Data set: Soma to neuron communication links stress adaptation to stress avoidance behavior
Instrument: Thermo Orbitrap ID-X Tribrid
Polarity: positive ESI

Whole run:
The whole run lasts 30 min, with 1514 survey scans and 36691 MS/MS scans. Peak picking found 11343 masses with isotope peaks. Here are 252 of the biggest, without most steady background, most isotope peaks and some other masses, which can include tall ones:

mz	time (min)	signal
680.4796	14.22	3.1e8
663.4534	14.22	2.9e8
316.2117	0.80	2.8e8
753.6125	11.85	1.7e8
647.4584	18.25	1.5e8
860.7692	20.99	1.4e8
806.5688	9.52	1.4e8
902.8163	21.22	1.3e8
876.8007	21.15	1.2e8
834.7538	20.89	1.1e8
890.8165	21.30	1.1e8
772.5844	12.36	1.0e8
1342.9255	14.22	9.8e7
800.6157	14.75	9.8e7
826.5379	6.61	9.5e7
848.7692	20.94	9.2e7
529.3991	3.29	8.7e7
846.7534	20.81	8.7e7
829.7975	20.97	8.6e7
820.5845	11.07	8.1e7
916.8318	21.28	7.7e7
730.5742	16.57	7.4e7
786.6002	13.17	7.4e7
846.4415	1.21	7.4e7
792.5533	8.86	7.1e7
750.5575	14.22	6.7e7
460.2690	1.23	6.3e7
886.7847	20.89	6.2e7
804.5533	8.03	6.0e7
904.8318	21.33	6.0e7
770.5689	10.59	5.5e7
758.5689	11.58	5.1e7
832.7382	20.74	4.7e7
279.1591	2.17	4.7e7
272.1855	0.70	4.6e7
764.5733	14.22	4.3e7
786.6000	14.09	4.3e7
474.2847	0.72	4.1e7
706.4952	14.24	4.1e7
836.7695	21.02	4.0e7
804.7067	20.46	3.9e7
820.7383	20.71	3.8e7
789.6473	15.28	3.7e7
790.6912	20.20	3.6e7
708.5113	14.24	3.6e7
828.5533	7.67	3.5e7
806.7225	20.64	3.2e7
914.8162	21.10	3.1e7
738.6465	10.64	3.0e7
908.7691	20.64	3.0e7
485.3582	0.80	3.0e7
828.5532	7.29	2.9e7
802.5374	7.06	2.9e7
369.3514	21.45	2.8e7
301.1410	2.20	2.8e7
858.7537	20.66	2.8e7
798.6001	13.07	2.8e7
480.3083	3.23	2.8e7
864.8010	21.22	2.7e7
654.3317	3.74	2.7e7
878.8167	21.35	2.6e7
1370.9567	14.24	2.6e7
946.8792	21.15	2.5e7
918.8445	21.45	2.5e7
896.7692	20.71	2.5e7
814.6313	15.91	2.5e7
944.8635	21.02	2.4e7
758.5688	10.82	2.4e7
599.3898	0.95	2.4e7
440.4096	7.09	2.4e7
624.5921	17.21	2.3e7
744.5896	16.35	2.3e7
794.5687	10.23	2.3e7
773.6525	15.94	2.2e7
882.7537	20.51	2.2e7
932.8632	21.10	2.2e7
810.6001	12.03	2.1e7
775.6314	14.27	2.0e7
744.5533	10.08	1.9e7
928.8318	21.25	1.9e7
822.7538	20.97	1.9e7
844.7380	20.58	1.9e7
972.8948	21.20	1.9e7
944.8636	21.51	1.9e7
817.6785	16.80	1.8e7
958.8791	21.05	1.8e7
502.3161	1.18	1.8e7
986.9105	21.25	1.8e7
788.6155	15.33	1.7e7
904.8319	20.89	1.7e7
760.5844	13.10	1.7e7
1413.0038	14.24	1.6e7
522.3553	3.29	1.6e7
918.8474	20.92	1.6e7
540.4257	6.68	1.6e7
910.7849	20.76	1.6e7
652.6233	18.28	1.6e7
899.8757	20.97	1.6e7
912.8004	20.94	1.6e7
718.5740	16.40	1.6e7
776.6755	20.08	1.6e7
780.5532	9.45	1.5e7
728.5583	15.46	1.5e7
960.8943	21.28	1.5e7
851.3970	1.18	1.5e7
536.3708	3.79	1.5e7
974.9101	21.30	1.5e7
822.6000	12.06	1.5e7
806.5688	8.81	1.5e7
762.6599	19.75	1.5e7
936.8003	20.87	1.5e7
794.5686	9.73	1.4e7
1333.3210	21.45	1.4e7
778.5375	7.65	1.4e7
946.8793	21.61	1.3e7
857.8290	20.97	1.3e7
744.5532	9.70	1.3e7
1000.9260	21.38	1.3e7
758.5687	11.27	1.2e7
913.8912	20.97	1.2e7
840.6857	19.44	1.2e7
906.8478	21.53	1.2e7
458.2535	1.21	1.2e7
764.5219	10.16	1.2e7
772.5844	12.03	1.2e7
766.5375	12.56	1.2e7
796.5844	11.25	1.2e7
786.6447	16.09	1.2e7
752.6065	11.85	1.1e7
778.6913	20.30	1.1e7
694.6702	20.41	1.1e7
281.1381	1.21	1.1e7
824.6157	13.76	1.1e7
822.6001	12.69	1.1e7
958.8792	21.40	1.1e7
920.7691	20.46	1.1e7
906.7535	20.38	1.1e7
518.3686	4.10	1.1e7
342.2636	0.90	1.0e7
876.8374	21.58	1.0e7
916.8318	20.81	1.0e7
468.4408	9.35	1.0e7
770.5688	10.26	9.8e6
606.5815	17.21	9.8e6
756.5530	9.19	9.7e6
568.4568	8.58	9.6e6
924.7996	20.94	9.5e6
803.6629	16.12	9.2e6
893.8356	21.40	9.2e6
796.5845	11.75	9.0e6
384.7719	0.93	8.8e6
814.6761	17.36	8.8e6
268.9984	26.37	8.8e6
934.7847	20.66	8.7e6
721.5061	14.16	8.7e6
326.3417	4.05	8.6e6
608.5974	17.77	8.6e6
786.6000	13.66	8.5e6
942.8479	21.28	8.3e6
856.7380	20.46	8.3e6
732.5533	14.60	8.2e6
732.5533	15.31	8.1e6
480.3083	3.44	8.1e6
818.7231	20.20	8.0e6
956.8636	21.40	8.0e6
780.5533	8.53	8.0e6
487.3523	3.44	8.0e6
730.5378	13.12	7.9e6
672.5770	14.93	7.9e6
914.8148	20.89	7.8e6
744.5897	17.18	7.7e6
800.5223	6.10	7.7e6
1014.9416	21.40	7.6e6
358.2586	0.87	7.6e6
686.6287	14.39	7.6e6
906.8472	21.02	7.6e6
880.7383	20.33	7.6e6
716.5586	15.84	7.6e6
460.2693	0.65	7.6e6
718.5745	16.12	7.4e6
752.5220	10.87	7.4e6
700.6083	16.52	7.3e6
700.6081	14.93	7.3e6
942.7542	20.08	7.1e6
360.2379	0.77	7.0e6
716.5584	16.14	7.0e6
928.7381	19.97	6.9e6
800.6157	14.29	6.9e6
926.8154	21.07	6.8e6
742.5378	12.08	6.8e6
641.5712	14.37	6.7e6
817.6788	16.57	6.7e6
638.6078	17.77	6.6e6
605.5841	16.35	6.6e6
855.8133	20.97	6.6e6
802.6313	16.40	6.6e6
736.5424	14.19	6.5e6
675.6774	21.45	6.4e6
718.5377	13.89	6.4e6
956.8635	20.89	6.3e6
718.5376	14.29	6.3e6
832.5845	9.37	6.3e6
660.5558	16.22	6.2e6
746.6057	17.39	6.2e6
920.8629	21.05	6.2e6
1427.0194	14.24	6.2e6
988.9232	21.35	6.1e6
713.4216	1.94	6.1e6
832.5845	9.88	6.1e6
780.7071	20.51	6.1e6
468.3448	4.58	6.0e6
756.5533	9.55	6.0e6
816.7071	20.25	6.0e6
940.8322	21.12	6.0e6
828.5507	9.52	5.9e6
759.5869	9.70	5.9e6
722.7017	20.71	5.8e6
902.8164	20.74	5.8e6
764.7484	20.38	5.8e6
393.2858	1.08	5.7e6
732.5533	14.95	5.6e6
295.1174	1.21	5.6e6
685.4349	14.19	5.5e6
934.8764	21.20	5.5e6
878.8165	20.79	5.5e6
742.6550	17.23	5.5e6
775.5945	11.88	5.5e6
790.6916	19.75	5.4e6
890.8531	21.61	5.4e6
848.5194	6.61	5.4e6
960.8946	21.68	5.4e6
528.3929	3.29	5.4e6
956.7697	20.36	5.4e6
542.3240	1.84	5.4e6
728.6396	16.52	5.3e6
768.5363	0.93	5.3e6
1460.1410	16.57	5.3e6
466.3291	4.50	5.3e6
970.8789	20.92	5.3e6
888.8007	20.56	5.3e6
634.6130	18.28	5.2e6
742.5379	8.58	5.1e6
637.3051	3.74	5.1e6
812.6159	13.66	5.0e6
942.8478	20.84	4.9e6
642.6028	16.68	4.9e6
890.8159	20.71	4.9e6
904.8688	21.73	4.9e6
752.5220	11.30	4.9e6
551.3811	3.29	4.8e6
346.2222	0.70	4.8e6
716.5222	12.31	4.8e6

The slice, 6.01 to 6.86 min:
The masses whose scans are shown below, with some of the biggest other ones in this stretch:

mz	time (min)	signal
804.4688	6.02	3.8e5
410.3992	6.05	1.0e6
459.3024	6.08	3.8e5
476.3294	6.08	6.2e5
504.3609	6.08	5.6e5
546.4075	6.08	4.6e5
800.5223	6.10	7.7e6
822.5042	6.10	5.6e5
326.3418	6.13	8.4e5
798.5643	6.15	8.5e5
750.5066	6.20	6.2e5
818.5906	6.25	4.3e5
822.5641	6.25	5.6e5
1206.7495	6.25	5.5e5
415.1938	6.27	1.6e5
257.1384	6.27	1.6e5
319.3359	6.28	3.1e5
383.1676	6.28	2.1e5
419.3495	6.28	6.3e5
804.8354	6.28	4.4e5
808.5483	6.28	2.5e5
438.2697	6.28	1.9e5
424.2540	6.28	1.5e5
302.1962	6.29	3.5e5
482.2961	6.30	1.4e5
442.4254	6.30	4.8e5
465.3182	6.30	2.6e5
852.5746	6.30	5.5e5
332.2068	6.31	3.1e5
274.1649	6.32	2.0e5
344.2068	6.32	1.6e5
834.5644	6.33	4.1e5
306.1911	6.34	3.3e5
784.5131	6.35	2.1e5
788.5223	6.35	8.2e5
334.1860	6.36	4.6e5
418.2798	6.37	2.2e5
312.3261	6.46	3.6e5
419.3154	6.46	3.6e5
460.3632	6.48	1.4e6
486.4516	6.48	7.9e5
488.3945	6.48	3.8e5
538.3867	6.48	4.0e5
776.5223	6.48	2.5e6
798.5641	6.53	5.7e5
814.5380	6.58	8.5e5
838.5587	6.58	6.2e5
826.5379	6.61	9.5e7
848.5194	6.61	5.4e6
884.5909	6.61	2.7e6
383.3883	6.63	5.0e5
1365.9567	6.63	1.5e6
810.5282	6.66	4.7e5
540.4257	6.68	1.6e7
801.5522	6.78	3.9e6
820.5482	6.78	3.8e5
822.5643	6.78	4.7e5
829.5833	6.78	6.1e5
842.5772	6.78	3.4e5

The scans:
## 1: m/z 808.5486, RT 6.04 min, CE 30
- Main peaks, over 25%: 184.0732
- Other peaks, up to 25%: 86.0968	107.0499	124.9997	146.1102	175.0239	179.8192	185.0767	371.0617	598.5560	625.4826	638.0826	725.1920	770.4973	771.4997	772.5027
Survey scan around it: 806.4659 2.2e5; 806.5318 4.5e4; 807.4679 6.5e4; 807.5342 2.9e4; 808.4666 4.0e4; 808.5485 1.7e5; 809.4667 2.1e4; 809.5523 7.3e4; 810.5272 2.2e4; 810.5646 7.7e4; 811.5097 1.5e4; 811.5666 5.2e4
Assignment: Ion formula probably C45H79NO9P+.
Peaks:
- 86.0968: C5H12N+
- 184.0732: C5H15NO4P+
- 625.4826: C40H65O5+

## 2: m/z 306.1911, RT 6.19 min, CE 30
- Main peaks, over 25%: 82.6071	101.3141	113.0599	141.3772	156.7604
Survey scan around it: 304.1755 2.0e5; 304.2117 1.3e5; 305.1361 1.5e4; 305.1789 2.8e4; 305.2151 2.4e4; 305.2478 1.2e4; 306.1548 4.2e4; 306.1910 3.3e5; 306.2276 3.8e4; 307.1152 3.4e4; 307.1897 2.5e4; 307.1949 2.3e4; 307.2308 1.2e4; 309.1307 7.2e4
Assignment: Composition C14H28NO6+; not identified further. A better scan would help confirm this. Some main peaks are unassigned, so the spectrum may be mixed.

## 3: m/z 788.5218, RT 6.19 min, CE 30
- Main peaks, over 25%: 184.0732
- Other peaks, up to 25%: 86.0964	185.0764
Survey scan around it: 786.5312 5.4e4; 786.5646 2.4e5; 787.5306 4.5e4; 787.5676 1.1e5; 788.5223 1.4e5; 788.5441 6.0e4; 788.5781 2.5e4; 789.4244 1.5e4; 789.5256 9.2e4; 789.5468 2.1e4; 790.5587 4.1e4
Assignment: Ion formula probably C45H75NO8P+. A better scan would help confirm this. Confidence 0.81.
Peaks:
- 184.0732: C5H15NO4P+

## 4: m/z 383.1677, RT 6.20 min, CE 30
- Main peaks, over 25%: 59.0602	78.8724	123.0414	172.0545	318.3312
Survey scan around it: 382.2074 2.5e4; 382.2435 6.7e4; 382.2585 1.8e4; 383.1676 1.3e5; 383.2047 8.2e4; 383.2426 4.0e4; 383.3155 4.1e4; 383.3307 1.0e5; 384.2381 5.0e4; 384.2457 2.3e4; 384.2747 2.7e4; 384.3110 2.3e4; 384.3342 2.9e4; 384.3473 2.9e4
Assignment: Ion formula probably C17H28NaO8+. This ion alone may not settle the call. The spectrum may be mixed.

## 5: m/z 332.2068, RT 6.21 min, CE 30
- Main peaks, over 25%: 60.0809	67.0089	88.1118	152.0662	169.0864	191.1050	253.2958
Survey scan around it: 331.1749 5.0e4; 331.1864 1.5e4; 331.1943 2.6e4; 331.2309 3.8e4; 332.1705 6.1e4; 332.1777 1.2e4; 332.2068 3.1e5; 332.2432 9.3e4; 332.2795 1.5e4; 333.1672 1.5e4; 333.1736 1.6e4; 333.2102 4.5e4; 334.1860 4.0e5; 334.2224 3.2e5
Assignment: Ion formula probably C16H30NO6+. A better scan would help confirm this. Confidence 0.71.
Peaks:
- 60.0809: C3H10N+
- 88.1118: C5H14N+
- 169.0864: C9H13O3+

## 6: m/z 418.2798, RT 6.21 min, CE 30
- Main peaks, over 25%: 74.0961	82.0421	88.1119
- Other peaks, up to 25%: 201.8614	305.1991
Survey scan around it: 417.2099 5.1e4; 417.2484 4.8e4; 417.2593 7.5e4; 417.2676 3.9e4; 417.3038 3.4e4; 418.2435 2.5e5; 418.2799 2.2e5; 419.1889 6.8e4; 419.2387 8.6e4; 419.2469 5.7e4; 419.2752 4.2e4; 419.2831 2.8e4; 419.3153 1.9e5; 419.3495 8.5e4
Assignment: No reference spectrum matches. Ranked ion formulas (unconfirmed): C21H40NO7+ 0.30. Low-mass fragments fit 88.1119 C5H14N+, 74.0961 C4H12N+. The spectrum may be mixed.

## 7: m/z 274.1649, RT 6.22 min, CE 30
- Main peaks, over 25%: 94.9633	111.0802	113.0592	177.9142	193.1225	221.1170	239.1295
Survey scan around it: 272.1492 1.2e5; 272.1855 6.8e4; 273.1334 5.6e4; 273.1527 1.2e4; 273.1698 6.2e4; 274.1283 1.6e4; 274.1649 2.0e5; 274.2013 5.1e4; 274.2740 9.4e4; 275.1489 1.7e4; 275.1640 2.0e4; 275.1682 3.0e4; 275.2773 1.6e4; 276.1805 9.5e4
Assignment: C13H24NO5+; most likely C13H20O5 as [M+NH4]+. No structure assigned. Confidence 0.94.
Peaks:
- 111.0802: C7H11O+
- 113.0592: C6H9O2+
- 193.1225: C12H17O2+
- 221.1170: C13H17O3+ loss of 2 H2O + NH3

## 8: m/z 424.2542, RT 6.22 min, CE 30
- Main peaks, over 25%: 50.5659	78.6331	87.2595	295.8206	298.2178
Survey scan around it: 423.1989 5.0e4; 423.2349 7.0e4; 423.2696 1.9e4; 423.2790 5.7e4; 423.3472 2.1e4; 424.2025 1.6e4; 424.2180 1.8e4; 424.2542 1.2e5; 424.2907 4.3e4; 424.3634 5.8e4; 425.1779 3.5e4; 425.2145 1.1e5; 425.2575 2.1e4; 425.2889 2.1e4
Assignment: Ion formula probably C19H38NO9+. This ion alone may not settle the call. Some main peaks are unassigned, so the spectrum may be mixed. The spectrum may be mixed.

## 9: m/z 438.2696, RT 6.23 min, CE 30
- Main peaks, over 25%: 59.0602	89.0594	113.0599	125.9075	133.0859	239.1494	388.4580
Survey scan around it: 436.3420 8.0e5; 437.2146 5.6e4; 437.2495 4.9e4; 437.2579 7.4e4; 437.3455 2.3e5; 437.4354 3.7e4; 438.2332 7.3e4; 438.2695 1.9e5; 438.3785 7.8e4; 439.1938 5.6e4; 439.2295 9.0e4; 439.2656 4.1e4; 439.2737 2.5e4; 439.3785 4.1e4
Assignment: Ion formula probably C20H40NO9+. This spectrum alone may not be enough to confirm it. Confidence 0.77. The spectrum may be mixed.
Peaks:
- 89.0594: C4H9O2+
- 113.0599: C6H9O2+
- 133.0859: C6H13O3+
- 239.1494: C10H23O6+

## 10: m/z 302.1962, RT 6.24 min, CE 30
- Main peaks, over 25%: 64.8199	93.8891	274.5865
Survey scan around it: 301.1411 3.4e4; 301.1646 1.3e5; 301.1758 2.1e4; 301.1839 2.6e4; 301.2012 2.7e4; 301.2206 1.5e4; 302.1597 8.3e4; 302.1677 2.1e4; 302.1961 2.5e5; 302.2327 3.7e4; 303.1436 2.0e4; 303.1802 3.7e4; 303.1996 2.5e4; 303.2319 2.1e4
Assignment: Ion formula probably C15H28NO5+. A better scan would help confirm this. Some main peaks are unassigned, so the spectrum may be mixed.

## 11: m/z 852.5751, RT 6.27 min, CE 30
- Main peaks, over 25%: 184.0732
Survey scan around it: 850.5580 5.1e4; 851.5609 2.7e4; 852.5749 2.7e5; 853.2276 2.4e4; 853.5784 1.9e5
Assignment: Composition C47H83NO10P+; not identified further. Confidence 0.98.
Peaks:
- 184.0732: C5H15NO4P+

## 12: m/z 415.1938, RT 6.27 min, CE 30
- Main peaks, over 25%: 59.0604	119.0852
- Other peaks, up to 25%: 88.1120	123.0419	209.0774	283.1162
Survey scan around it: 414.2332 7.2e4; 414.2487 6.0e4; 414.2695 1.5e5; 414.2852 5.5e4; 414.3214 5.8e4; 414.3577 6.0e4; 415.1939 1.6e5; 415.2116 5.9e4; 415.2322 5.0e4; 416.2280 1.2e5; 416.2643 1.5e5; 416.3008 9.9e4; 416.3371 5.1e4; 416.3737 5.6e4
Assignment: Ion formula probably C18H32NaO9+. This ion alone may not settle the call. Confidence 0.65. The spectrum may be mixed.
Peaks:
- 119.0852: C9H11+
- 123.0419: C5H8NaO2+
- 209.0774: C9H14NaO4+

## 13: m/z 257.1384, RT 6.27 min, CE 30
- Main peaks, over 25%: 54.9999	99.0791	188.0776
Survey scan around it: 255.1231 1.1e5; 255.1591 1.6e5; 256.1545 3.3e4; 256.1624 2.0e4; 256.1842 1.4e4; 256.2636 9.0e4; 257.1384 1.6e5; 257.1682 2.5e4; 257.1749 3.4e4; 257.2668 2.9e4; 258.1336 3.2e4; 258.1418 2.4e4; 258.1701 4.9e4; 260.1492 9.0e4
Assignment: Ion formula probably C13H21O5+. This ion alone may not settle the call.

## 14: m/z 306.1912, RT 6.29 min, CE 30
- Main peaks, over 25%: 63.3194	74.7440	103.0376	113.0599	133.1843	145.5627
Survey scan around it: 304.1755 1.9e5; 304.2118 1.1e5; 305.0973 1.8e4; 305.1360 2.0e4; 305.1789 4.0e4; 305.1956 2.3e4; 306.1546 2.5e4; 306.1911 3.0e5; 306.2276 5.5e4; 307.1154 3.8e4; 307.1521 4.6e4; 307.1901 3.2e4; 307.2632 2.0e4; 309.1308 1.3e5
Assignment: Composition C14H28NO6+; not identified further. A better scan would help confirm this. Some main peaks are unassigned, so the spectrum may be mixed.

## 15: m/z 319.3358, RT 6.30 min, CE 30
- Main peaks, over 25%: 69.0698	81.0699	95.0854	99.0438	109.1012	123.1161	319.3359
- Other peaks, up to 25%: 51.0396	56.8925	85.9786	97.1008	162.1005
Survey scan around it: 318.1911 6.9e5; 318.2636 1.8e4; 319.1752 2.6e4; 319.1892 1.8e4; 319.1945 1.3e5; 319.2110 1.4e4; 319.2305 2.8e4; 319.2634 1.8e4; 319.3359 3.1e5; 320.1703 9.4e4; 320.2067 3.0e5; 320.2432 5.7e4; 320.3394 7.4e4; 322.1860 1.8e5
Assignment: Ion formula probably C23H43+. Confidence 0.79.
Peaks:
- 69.0698: C5H9+
- 81.0699: C6H9+
- 95.0854: C7H11+
- 97.1008: C7H13+
- 109.1012: C8H13+
- 123.1161: C9H15+
- 319.3359: C23H43+ (precursor)

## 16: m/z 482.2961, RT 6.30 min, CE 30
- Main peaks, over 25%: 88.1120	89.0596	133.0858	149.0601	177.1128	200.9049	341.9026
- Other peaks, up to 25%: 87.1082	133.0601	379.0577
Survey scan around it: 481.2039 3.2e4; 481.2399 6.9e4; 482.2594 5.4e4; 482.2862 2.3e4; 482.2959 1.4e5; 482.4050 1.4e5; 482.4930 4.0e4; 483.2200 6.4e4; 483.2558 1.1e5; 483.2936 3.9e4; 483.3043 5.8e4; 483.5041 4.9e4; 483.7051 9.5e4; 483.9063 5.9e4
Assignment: Composition C22H44NO10+; not identified further. A better scan would help confirm this. Confidence 0.96. The spectrum may be mixed.
Peaks:
- 89.0596: C4H9O2+
- 133.0858: C6H13O3+
- 149.0601: C9H9O2+
- 177.1128: C8H17O4+

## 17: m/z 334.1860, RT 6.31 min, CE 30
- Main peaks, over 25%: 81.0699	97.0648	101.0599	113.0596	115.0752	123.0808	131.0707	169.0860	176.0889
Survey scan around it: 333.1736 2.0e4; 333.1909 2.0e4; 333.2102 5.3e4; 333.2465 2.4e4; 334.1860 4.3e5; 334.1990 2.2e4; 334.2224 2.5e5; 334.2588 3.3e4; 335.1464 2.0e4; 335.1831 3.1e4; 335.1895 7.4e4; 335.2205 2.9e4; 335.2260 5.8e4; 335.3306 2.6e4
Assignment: C15H28NO7+; most likely C15H24O7 as [M+NH4]+. No structure assigned. Confidence 0.78.
Peaks:
- 81.0699: C6H9+
- 97.0648: C6H9O+
- 101.0599: C5H9O2+
- 113.0596: C6H9O2+
- 115.0752: C6H11O2+
- 123.0808: C8H11O+
- 131.0707: C6H11O3+
- 169.0860: C9H13O3+

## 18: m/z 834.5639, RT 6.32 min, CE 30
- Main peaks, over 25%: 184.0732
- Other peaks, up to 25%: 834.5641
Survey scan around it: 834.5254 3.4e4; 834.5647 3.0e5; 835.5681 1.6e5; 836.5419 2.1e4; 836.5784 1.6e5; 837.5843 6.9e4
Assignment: Ion formula probably C47H81NO9P+. Confidence 0.68.
Peaks:
- 184.0732: C5H15NO4P+
- 834.5641: C47H81NO9P+ (precursor)

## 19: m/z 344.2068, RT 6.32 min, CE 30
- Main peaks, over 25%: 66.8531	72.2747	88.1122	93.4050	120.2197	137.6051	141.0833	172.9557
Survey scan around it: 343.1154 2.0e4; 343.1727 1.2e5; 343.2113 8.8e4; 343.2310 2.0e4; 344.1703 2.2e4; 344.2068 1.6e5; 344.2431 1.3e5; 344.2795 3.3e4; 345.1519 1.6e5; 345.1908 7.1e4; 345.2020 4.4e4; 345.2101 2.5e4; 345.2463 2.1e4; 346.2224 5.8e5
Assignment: Ion formula probably C17H30NO6+. This ion alone may not settle the call. Some main peaks are unassigned, so the spectrum may be mixed. The spectrum may be mixed.

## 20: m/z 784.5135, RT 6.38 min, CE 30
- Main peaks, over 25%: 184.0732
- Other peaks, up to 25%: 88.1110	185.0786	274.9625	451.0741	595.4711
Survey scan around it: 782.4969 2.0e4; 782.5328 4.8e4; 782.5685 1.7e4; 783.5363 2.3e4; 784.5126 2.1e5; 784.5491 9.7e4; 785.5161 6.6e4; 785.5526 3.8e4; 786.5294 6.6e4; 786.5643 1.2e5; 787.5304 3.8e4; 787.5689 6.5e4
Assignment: Tentatively the lipid PC 34:5;O2 (C42H74NO10P, [M+H]+). A better scan would help confirm this. Confidence 0.67.
Peaks:
- 184.0732: C5H15NO4P+
- 595.4711: C39H63O4+

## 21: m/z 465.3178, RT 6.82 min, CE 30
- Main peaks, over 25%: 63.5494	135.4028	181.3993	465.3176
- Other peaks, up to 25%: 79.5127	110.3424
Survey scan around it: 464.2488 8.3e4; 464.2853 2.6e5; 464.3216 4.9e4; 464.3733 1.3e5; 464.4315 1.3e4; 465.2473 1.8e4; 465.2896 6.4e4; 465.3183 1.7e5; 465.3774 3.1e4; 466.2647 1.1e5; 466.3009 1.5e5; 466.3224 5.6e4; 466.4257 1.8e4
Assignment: Composition C25H46NaO6+; not identified further. This ion alone may not settle the call. Some main peaks are unassigned, so the spectrum may be mixed.

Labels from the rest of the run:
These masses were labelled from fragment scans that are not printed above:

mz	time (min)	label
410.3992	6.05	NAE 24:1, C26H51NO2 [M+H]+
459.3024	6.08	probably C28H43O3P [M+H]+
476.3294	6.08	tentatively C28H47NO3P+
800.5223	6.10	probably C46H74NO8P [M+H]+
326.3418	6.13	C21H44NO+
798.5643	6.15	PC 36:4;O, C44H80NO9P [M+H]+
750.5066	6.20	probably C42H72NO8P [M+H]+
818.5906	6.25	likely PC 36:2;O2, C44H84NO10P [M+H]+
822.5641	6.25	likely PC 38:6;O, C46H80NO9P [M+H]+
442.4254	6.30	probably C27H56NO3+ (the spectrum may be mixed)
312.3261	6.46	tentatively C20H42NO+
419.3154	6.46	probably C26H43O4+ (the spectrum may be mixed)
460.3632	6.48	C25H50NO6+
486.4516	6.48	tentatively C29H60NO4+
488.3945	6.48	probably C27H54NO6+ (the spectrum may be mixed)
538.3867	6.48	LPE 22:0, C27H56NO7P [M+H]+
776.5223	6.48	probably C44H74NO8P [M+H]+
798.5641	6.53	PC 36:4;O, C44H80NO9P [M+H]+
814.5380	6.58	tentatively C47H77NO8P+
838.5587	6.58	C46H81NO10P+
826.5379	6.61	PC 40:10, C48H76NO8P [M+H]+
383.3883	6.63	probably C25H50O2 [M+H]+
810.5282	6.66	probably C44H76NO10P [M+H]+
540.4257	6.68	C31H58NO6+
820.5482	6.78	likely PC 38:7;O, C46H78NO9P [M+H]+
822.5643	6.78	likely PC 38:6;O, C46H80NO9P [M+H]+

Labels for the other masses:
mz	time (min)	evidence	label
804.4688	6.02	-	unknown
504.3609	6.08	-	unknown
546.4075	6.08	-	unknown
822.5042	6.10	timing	probably [M+Na]+ of the molecule that gives 800.5223 (C46H74NO8P)
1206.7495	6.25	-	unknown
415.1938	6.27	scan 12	tentatively C18H32NaO9+ (the spectrum may be mixed)
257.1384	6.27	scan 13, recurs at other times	tentatively C13H21O5+ (perhaps background, or a peak's tail)
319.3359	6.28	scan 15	tentatively C23H43+
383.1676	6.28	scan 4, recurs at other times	tentatively C17H28NaO8+ (the spectrum may be mixed) (perhaps background, or a peak's tail)
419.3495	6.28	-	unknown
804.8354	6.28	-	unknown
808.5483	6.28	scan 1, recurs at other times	tentatively C45H79NO9P+ (perhaps background, or a peak's tail)
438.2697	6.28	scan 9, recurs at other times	tentatively C20H40NO9+ (the spectrum may be mixed) (perhaps background, or a peak's tail)
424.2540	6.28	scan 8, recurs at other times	tentatively C19H38NO9+ (the spectrum may be mixed) (perhaps background, or a peak's tail)
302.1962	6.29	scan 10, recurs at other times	tentatively C15H28NO5+ (the spectrum may be mixed) (perhaps background, or a peak's tail)
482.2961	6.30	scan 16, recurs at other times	probably C22H44NO10+ (the spectrum may be mixed) (perhaps background, or a peak's tail)
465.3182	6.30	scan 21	probably C25H46NaO6+ (the spectrum may be mixed)
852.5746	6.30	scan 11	C47H83NO10P+
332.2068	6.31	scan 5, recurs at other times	tentatively C16H30NO6+ (perhaps background, or a peak's tail)
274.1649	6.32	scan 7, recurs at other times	probably C13H20O5 [M+NH4]+ (perhaps background, or a peak's tail)
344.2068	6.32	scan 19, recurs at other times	tentatively C17H30NO6+ (the spectrum may be mixed) (perhaps background, or a peak's tail)
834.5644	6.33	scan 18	tentatively C47H81NO9P+
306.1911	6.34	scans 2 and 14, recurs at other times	probably C14H28NO6+ (the spectrum may be mixed) (perhaps background, or a peak's tail)
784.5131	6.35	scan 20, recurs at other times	tentatively PC 34:5;O2, C42H74NO10P [M+H]+ (perhaps background, or a peak's tail)
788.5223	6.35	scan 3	tentatively C45H75NO8P+
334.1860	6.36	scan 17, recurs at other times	probably C15H24O7 [M+NH4]+ (perhaps background, or a peak's tail)
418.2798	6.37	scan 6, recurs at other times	unknown (perhaps background, or a peak's tail)
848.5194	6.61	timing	probably [M+Na]+ of the molecule that gives 826.5379 (PC 40:10)
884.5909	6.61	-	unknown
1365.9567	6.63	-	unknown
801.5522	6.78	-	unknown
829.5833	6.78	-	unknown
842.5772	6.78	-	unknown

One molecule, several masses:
- At 6.10 min, 2 masses probably come from one molecule, C46H74NO8P: 800.5223 [M+H]+ and 822.5042 [M+Na]+.
- At 6.61 min, 2 masses probably come from one molecule, PC 40:10 (C48H76NO8P): 826.5379 [M+H]+ and 848.5194 [M+Na]+.